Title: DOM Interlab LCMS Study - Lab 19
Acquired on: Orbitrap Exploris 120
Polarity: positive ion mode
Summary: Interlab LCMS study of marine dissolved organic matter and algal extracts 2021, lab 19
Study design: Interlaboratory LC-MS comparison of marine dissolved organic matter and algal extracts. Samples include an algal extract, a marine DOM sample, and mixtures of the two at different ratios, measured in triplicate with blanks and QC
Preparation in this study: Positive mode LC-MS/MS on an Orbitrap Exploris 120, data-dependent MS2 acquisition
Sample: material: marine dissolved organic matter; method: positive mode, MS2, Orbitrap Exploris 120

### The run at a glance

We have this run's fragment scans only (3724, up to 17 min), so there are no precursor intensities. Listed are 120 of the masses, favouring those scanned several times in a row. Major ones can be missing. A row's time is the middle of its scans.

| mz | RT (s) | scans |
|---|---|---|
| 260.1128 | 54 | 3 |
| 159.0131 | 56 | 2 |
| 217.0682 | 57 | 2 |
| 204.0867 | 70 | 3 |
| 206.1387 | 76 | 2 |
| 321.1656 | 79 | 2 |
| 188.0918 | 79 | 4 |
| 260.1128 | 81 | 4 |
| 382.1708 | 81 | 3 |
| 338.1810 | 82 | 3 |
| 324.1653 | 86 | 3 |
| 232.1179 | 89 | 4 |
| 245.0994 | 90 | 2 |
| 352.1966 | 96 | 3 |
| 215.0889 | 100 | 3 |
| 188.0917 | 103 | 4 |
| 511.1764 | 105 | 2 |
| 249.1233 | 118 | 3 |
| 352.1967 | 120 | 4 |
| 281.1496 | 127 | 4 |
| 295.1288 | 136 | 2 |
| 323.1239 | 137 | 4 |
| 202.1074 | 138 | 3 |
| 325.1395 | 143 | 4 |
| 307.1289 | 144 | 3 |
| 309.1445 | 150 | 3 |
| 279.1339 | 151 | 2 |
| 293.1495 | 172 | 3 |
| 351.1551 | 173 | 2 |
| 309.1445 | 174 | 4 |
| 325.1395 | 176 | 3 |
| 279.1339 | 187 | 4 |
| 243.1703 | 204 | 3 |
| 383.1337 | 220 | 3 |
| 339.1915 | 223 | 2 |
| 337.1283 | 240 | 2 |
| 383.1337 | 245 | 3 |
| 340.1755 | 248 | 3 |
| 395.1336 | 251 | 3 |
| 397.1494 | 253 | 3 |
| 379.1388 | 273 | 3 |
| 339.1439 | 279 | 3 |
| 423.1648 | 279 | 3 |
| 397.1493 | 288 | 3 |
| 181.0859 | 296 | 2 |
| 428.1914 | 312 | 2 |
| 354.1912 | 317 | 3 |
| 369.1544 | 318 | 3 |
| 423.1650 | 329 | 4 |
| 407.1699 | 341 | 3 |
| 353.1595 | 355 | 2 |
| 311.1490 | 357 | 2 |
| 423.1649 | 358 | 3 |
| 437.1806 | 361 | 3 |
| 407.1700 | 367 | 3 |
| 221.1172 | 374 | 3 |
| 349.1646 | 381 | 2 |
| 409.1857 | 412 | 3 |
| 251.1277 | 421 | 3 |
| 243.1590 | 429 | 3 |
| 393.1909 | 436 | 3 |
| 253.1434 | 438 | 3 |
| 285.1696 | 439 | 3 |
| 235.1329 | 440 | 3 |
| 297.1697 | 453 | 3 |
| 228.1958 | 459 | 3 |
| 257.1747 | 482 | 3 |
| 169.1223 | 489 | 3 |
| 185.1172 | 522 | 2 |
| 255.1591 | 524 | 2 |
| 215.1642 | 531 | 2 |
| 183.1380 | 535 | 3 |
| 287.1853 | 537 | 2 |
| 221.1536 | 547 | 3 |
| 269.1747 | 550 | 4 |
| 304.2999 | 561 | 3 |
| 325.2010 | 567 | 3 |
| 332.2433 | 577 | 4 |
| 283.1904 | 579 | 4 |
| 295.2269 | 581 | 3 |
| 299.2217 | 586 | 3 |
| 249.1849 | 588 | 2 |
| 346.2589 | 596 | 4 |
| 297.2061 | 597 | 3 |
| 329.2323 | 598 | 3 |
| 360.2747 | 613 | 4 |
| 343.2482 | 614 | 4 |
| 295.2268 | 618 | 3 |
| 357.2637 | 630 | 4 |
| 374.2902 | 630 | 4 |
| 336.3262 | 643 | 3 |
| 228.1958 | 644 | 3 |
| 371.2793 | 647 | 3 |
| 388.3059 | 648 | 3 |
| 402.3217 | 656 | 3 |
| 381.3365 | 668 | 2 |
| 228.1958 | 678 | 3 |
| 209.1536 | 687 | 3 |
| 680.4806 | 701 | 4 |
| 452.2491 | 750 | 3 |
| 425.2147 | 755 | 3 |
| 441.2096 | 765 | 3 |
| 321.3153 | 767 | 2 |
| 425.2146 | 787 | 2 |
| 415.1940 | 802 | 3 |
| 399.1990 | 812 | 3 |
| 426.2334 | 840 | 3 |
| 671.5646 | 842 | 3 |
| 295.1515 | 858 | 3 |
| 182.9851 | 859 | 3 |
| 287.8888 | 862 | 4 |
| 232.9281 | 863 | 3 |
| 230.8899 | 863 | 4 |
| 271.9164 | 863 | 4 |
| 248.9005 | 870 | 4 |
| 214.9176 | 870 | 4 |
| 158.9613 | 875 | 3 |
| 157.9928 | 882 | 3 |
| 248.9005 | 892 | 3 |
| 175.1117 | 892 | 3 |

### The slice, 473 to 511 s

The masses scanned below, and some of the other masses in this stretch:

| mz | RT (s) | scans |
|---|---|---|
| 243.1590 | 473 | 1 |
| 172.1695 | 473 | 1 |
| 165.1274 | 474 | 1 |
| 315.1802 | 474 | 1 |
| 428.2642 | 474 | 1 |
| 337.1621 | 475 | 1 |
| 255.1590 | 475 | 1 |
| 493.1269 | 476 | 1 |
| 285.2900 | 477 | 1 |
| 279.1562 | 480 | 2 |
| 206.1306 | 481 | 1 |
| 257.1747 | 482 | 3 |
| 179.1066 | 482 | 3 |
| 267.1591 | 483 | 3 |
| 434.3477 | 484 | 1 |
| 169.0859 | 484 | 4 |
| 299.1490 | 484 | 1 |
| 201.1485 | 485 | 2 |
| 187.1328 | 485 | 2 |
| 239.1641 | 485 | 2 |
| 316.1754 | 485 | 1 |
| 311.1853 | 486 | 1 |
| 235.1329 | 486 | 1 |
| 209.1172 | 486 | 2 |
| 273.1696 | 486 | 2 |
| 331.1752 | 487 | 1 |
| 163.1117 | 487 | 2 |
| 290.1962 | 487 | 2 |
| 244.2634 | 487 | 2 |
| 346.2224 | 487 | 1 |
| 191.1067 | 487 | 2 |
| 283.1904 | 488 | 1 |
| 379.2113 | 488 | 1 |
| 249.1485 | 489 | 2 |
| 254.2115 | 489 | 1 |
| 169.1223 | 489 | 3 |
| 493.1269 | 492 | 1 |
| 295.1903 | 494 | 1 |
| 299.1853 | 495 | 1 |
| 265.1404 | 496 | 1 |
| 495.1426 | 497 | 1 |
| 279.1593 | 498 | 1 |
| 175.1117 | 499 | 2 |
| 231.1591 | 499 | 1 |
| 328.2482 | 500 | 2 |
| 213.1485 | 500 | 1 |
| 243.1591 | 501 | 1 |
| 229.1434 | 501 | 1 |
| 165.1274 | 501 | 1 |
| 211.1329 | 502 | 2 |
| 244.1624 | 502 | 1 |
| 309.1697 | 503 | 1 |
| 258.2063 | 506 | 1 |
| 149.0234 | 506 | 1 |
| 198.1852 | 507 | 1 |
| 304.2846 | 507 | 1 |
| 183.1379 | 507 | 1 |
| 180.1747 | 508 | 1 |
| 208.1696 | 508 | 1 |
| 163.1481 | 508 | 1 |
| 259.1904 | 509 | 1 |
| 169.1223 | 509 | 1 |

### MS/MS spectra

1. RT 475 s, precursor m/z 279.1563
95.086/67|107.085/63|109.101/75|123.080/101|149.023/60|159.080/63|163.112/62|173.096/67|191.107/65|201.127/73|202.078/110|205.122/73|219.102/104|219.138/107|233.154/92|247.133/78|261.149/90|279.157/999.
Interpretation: Likely formula C14H24O4 ([M+Na]+, ion C14H24NaO4+). This scan alone may not settle the call. Estimated probability 0.78.

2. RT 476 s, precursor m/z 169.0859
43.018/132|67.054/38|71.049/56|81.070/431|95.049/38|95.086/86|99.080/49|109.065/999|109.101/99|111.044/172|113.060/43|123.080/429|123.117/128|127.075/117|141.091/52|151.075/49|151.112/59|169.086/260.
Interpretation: Fragment formulas: 111.044 C6H7O2+, 109.065 C7H9O+, 81.070 C6H9+, 43.018 C2H3O+. Composition C9H13O3+; not identified further. Estimated probability 1.00.

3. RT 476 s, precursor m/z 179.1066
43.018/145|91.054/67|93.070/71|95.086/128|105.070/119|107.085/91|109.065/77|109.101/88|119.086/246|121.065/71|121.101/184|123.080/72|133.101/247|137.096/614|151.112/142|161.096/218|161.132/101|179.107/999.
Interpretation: Peaks explained: 161.096 C11H13O+, 151.112 C10H15O+, 133.101 C10H13+, 119.086 C9H11+, 95.086 C7H11+, 43.018 C2H3O+. Composition C11H15O2+; not identified further. Estimated probability 1.00.

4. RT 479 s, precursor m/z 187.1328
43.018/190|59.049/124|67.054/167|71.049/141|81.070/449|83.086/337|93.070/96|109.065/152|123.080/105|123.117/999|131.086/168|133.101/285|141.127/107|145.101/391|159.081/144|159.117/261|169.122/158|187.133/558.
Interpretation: Fragment formulas: 123.117 C9H15+, 81.070 C6H9+. Composition C10H19O3+; not identified further. May be an in-source fragment. Estimated probability 1.00.

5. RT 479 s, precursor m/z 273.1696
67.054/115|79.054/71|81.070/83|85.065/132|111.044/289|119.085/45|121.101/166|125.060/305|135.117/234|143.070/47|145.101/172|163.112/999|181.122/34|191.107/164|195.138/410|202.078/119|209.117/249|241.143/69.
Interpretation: Likely formula C14H24O5 ([M+H]+, ion C14H25O5+). Estimated probability 0.97.

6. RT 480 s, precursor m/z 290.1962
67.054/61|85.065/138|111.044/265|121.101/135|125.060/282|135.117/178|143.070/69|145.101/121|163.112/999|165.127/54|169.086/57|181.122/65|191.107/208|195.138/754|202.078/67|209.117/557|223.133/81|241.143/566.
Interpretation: Appears at about the same time as scan 5, and the two masses fit one molecule, C14H24O5, as [M+H]+ there and [M+NH4]+ here. So this ion is probably C14H28NO5+.

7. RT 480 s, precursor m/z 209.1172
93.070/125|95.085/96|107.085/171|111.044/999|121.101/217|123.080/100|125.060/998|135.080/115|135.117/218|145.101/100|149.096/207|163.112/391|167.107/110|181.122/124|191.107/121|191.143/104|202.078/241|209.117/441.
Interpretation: Assigned product ions: 163.112 C11H15O+, 149.096 C10H13O+, 135.117 C10H15+, 125.060 C7H9O2+, 111.044 C6H7O2+, 107.085 C8H11+. Composition C12H17O3+; not identified further. Estimated probability 1.00.

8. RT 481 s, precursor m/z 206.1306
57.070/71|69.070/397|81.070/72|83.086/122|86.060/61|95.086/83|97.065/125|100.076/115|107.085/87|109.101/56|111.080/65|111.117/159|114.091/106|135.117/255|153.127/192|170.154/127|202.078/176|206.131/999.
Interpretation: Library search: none. No confident formula. Precursor loses HCl to 170.154. Small ions: 170.154 C10H20NO+, 153.127 C10H17O+, 135.117 C10H15+, 111.117 C8H15+, 69.070 C5H9+.

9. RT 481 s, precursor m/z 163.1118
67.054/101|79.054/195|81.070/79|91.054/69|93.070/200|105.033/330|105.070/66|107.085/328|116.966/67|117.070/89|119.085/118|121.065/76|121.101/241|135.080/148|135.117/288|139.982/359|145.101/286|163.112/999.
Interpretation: Fragments: 145.101 C11H13+, 135.117 C10H15+, 107.085 C8H11+, 105.033 C7H5O+, 93.070 C7H9+, 79.054 C6H7+. Composition C11H15O+; not identified further. Estimated probability 1.00.

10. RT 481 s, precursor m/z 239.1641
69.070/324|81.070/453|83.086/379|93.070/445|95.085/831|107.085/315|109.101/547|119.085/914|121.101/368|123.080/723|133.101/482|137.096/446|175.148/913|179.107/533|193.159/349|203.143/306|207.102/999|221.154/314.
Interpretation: Fragment formulas: 175.148 C13H19+, 119.085 C9H11+, 109.101 C8H13+, 95.085 C7H11+. Composition C14H23O3+; not identified further. Estimated probability 1.00.

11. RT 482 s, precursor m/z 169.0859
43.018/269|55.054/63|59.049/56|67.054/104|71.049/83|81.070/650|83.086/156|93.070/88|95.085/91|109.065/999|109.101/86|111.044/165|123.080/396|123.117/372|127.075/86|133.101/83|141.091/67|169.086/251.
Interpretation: Composition C9H13O3+; not identified further. Estimated probability 0.99.

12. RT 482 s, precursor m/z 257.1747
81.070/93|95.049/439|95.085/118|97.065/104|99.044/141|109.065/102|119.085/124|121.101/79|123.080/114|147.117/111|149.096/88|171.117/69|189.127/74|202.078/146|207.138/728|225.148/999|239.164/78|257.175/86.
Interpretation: Comes out with scan 1, and the two masses fit one molecule, C14H24O4, as [M+Na]+ there and [M+H]+ here. That would make the ion C14H25O4+.

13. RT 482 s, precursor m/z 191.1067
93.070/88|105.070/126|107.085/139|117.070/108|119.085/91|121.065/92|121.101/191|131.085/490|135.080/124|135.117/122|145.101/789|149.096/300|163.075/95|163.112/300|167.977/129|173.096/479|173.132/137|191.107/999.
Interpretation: Assigned ions: 173.096 C12H13O+, 149.096 C10H13O+, 145.101 C11H13+, 131.085 C10H11+. Composition C12H15O2+; not identified further. Estimated probability 1.00.

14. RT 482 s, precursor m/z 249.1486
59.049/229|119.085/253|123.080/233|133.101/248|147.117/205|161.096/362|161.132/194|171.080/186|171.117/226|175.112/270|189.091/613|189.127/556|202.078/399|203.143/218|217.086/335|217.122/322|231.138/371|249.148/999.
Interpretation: Fragments: 189.127 C13H17O+, 189.091 C12H13O2+. Composition C15H21O3+; not identified further. Estimated probability 1.00.

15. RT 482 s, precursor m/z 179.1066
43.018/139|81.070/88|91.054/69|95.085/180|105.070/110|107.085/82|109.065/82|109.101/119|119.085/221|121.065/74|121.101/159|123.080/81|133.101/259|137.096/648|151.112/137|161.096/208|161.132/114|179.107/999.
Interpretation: Assigned ions: 161.096 C11H13O+, 133.101 C10H13+, 119.085 C9H11+. Composition C11H15O2+; not identified further. Estimated probability 1.00.

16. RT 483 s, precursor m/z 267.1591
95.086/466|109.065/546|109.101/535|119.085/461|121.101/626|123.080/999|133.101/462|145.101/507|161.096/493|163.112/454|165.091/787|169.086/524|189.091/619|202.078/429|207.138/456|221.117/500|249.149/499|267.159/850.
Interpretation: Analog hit: parthenolide | C=C1C(=O)OC2C1CCC(C)=CCCC1(C)OC21 | [M+H]+ | delta +18.0106 | +H2O. That gives C15H23O4+. The link is tentative.

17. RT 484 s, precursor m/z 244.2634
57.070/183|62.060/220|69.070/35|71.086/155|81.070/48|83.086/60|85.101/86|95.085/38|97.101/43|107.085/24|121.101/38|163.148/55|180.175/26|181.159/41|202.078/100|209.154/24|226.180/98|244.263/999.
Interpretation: Peaks explained: 85.101 C6H13+, 71.086 C5H11+, 62.060 C2H8NO+, 57.070 C4H9+. Tentative composition C15H34NO+. Estimated probability 0.84.

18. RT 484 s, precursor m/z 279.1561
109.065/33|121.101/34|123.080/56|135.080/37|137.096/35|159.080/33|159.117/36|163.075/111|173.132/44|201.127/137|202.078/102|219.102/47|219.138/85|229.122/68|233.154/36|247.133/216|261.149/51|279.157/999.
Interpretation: Tentative composition C14H24NaO4+. This ion alone may not settle the call. Estimated probability 0.64.

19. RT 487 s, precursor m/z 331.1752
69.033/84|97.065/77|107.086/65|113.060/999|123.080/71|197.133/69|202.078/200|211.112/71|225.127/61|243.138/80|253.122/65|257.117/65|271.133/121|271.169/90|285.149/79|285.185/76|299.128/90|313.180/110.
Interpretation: Tentative composition C16H27O7+. This ion alone may not settle the call. Estimated probability 0.74.

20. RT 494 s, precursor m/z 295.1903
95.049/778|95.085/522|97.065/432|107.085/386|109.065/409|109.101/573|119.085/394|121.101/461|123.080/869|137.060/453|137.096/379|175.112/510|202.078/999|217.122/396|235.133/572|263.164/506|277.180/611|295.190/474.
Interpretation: Fragments: 277.180 C17H25O3+, 109.101 C8H13+, 95.049 C6H7O+. Likely formula C17H26O4 ([M+H]+, ion C17H27O4+). Estimated probability 0.70.

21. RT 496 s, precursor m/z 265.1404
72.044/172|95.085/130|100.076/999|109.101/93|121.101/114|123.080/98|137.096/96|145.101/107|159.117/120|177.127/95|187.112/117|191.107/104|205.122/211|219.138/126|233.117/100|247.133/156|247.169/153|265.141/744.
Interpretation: Tentative composition C13H22NaO4+. This ion alone may not settle the call.

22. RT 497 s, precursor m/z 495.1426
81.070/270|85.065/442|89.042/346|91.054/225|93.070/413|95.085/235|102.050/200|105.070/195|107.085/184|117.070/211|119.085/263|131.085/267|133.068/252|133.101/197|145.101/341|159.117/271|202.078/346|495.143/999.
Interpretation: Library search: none. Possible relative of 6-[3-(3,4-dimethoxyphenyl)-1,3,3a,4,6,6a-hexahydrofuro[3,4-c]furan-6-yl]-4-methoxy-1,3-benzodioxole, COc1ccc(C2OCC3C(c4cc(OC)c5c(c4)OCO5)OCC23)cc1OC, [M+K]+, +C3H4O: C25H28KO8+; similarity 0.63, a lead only. Candidate ion formulas, none certain: C22H27N2O9S+ 0.15. Small ions: 159.117 C12H15+, 145.101 C11H13+, 93.070 C7H9+, 85.065 C5H9O+, 81.070 C6H9+.

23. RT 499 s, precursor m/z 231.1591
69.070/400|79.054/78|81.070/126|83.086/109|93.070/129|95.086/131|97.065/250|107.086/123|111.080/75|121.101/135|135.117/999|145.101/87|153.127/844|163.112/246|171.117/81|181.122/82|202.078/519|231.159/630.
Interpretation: [M+H]+ of C12H22O4; a weak lead is 11-methoxy-11-oxoundecanoic acid, COC(=O)CCCCCCCCCC(=O)O or something close to it. Estimated probability 0.51.
Chance of each structure for C12H22O4 [M+H]+: 11-methoxy-11-oxoundecanoic acid, COC(=O)CCCCCCCCCC(=O)O 0.11; Dodecanedioic acid, O=C(O)CCCCCCCCCCC(=O)O 0.11; not listed 0.78

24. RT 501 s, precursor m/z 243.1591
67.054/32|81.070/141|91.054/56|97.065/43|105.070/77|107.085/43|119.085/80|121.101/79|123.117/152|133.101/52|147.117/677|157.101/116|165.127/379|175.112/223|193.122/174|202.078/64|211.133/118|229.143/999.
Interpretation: Tentatively the lipid FA 12:2;O2 methyl ester (C13H22O4, [M+H]+). Estimated probability 0.55.

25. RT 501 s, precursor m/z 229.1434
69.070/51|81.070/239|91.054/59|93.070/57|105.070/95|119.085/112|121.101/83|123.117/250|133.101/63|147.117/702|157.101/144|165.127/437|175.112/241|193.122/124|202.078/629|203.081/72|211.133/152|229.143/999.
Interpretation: Fragments: 165.127 C11H17O+, 147.117 C11H15+. Probably FA 12:2;O2, C12H20O4, as [M+H]+. Estimated probability 0.74.

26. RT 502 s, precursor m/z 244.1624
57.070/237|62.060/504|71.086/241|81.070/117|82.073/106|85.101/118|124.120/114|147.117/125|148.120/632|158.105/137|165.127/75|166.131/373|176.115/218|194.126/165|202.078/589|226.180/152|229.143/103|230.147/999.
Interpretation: Tentative composition C13H23O4+. What was isolated is the M+1 isotope of that ion.

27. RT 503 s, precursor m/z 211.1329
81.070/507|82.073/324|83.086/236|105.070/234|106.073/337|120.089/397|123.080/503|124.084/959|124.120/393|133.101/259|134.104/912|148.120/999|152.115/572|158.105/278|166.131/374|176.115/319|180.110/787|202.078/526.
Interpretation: Assigned product ions: 133.101 C10H13+, 105.070 C8H9+, 83.086 C6H11+, 81.070 C6H9+. Likely formula C12H18O3 ([M+H]+, ion C12H19O3+). Some main peaks are unassigned, so the spectrum may be mixed.

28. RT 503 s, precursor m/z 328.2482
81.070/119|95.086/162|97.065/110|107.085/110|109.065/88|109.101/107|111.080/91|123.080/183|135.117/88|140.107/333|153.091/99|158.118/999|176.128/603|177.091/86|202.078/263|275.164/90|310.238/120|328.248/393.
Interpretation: Likely CC(C)CC1NC(=O)CCCCCCCC(C)OC(=O)CC1O or a close isomer (C18H33NO4, [M+H]+). Estimated probability 0.74.

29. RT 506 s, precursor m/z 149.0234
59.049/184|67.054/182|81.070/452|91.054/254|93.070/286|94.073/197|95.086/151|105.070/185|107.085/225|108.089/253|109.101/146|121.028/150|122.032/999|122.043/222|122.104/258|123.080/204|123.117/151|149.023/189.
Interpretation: Tentative composition C8H5O3+. May be an in-source fragment. Some main peaks are unassigned, so the spectrum may be mixed.

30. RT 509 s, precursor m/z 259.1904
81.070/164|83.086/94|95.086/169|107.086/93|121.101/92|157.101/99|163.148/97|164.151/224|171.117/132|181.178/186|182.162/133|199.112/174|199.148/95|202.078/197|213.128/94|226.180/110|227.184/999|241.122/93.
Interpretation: Assigned ions: 171.117 C13H15+, 157.101 C12H13+, 95.086 C7H11+, 81.070 C6H9+. Tentative composition C14H27O4+. Some main peaks are unassigned, so the spectrum may be mixed.

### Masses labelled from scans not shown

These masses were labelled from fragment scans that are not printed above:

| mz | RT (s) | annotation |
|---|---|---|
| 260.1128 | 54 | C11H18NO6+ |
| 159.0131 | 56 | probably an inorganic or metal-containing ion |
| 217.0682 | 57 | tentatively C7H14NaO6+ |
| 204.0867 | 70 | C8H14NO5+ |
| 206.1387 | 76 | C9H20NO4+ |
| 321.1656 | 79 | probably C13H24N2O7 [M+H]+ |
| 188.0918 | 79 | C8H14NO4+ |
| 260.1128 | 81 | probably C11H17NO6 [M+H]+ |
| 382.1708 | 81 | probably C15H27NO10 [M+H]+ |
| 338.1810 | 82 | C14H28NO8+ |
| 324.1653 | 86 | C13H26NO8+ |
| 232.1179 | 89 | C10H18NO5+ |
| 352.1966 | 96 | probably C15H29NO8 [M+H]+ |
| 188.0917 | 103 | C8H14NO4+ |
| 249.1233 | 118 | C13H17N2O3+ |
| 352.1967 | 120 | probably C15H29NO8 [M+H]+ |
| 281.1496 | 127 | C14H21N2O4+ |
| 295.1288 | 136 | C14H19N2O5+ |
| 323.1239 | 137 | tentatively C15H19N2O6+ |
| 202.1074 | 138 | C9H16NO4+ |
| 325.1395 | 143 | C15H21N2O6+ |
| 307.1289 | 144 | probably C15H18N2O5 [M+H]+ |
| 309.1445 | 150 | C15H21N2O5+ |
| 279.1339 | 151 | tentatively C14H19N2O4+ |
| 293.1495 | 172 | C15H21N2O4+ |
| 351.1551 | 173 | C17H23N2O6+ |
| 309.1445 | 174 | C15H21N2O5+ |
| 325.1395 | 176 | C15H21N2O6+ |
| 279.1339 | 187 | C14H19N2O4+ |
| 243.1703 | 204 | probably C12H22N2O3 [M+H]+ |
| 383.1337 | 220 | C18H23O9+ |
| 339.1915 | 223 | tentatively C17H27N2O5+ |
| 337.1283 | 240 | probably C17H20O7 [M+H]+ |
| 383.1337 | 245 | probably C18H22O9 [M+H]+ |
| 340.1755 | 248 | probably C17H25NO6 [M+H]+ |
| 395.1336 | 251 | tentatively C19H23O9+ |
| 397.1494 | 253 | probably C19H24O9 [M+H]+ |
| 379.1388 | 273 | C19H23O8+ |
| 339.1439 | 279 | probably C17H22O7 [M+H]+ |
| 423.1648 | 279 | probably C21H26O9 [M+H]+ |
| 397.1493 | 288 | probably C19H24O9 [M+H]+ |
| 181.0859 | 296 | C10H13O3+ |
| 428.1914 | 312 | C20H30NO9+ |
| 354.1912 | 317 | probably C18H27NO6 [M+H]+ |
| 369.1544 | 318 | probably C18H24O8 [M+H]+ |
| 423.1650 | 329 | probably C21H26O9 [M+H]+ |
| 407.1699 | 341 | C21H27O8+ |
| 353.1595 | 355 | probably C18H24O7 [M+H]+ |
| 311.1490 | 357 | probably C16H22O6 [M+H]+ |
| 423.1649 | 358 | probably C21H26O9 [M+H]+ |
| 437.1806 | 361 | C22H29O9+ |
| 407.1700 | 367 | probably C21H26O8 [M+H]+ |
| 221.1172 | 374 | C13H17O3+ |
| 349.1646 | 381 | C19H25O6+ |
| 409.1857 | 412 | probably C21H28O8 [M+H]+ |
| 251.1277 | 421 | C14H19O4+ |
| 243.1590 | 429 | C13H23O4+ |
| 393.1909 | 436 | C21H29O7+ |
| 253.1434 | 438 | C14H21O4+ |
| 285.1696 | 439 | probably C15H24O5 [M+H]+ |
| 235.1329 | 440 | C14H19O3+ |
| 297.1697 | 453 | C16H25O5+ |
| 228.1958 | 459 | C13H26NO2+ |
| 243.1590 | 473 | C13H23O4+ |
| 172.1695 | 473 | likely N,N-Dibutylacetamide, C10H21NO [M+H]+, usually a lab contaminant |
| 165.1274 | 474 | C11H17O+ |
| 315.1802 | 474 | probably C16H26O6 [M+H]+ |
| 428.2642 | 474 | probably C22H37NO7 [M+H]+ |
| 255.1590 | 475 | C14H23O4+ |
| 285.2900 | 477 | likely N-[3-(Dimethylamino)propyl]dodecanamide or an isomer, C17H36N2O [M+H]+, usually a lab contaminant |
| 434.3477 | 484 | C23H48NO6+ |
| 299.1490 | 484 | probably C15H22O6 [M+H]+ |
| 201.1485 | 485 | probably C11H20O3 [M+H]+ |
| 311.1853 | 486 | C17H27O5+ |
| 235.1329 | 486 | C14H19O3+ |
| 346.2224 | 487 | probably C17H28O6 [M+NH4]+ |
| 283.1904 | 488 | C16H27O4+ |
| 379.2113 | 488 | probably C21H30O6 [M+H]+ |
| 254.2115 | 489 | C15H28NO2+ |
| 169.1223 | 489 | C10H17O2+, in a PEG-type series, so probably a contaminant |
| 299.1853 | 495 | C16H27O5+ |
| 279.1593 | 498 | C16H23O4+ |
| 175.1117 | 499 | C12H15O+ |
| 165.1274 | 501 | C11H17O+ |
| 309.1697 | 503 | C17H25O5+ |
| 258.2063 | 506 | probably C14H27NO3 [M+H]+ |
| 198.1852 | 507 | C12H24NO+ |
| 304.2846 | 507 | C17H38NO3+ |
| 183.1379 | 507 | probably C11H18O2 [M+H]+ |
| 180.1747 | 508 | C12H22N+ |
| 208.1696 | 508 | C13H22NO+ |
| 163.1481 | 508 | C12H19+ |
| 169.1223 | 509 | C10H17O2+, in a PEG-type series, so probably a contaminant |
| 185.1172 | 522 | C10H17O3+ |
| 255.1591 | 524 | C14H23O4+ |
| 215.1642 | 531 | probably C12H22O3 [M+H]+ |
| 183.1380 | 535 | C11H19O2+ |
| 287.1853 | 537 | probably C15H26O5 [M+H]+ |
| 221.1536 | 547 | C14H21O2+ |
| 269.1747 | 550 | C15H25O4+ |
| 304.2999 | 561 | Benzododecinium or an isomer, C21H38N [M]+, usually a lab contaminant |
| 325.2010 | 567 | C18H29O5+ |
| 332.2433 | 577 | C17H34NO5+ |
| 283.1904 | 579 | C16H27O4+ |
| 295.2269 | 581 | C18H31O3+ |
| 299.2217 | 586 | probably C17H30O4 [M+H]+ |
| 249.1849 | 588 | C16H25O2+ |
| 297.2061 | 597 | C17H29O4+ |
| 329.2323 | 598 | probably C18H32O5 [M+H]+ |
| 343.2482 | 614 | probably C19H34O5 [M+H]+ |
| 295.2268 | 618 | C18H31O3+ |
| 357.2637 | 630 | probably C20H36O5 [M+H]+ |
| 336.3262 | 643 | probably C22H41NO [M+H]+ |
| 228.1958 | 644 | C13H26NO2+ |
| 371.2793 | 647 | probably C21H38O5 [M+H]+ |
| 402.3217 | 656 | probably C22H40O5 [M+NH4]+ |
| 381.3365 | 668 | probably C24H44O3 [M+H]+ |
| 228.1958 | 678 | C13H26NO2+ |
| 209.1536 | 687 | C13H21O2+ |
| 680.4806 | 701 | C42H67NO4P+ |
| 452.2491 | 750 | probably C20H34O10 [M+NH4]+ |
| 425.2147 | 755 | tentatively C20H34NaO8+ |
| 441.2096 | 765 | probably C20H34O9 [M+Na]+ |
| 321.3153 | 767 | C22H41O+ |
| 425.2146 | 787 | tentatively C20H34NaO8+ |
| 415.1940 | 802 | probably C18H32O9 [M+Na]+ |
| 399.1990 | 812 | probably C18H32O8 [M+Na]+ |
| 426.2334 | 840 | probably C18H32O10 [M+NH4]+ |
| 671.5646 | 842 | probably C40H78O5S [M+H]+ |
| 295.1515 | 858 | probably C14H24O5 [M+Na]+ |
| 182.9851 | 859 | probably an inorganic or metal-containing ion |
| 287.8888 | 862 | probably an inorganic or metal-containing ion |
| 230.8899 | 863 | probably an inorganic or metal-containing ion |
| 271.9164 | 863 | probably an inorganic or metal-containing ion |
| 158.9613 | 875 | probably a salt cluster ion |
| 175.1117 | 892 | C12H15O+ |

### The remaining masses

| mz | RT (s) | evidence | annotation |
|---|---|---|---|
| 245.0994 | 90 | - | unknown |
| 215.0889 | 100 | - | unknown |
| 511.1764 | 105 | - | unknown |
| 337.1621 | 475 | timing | probably [M+Na]+ of the molecule that gives 315.1802 (C16H26O6) |
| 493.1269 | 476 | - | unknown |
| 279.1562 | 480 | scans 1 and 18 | probably C14H24O4 [M+Na]+ |
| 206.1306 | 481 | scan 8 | unknown |
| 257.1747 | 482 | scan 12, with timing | probably [M+H]+ of the molecule that gives 279.1562 (C14H24O4) |
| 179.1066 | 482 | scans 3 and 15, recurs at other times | C11H15O2+ (perhaps background, or a peak's tail) |
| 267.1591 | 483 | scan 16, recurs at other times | C15H23O4+ (perhaps background, or a peak's tail) |
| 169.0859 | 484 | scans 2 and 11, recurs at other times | C9H13O3+ (perhaps background, or a peak's tail) |
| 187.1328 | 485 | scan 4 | C10H19O3+ |
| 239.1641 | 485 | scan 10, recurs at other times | C14H23O3+ (perhaps background, or a peak's tail) |
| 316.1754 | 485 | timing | probably [M+NH4]+ of the molecule that gives 299.1490 (C15H22O6) |
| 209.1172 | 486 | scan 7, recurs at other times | C12H17O3+ (perhaps background, or a peak's tail) |
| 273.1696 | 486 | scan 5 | probably C14H24O5 [M+H]+ |
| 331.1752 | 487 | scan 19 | tentatively C16H27O7+ |
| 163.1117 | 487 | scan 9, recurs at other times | C11H15O+ (perhaps background, or a peak's tail) |
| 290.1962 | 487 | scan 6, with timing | probably [M+NH4]+ of the molecule that gives 273.1696 (C14H24O5) |
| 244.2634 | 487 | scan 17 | tentatively C15H34NO+ |
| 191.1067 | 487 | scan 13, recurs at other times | C12H15O2+ (perhaps background, or a peak's tail) |
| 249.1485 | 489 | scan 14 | C15H21O3+ |
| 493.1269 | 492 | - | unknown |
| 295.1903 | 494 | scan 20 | probably C17H26O4 [M+H]+ |
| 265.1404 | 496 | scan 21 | tentatively C13H22NaO4+ |
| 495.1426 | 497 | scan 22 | unknown |
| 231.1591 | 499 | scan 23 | tentatively 11-methoxy-11-oxoundecanoic acid or an isomer, C12H22O4 [M+H]+ |
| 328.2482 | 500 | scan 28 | likely CC(C)CC1NC(=O)CCCCCCCC(C)OC(=O)CC1O or an isomer, C18H33NO4 [M+H]+ |
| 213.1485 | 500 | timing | probably [M+H-H2O]+ of the molecule that gives 231.1591 (tentatively 11-methoxy-11-oxoundecanoic acid or an isomer) |
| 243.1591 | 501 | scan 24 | tentatively FA 12:2;O2 methyl ester, C13H22O4 [M+H]+ |
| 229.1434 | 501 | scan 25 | likely FA 12:2;O2, C12H20O4 [M+H]+ |
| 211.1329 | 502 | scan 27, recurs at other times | probably C12H18O3 [M+H]+ (the spectrum may be mixed) (perhaps background, or a peak's tail) |
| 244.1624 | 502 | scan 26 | perhaps an isotope peak of C13H23O4+ |
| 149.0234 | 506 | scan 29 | tentatively C8H5O3+ (the spectrum may be mixed) |
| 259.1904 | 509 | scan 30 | tentatively C14H27O4+ (the spectrum may be mixed) |
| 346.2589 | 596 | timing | probably [M+NH4]+ of the molecule that gives 329.2323 (C18H32O5) |
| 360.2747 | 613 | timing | probably [M+NH4]+ of the molecule that gives 343.2482 (C19H34O5) |
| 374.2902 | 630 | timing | probably [M+NH4]+ of the molecule that gives 357.2637 (C20H36O5) |
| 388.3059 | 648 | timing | probably [M+NH4]+ of the molecule that gives 371.2793 (C21H38O5) |
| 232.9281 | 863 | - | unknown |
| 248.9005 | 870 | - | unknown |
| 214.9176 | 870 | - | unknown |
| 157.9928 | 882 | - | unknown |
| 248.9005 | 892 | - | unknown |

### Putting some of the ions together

- At 474 s, 2 masses probably come from one molecule, C16H26O6: 315.1802 [M+H]+ and 337.1621 [M+Na]+.
- At 480 s, 2 masses probably come from one molecule, C14H24O4: 279.1562 [M+Na]+ and 257.1747 [M+H]+.
- At 484 s, 2 masses probably come from one molecule, C15H22O6: 299.1490 [M+H]+ and 316.1754 [M+NH4]+.
- At 486 s, 2 masses probably come from one molecule, C14H24O5: 273.1696 [M+H]+ and 290.1962 [M+NH4]+.
- At 499 s, 2 masses probably come from one molecule, tentatively 11-methoxy-11-oxoundecanoic acid or an isomer (C12H22O4): 231.1591 [M+H]+ and 213.1485 [M+H-H2O]+.
- At 598 s, 2 masses probably come from one molecule, C18H32O5: 329.2323 [M+H]+ and 346.2589 [M+NH4]+.
- At 614 s, 2 masses probably come from one molecule, C19H34O5: 343.2482 [M+H]+ and 360.2747 [M+NH4]+.
- At 630 s, 2 masses probably come from one molecule, C20H36O5: 357.2637 [M+H]+ and 374.2902 [M+NH4]+.
- At 647 s, 2 masses probably come from one molecule, C21H38O5: 371.2793 [M+H]+ and 388.3059 [M+NH4]+.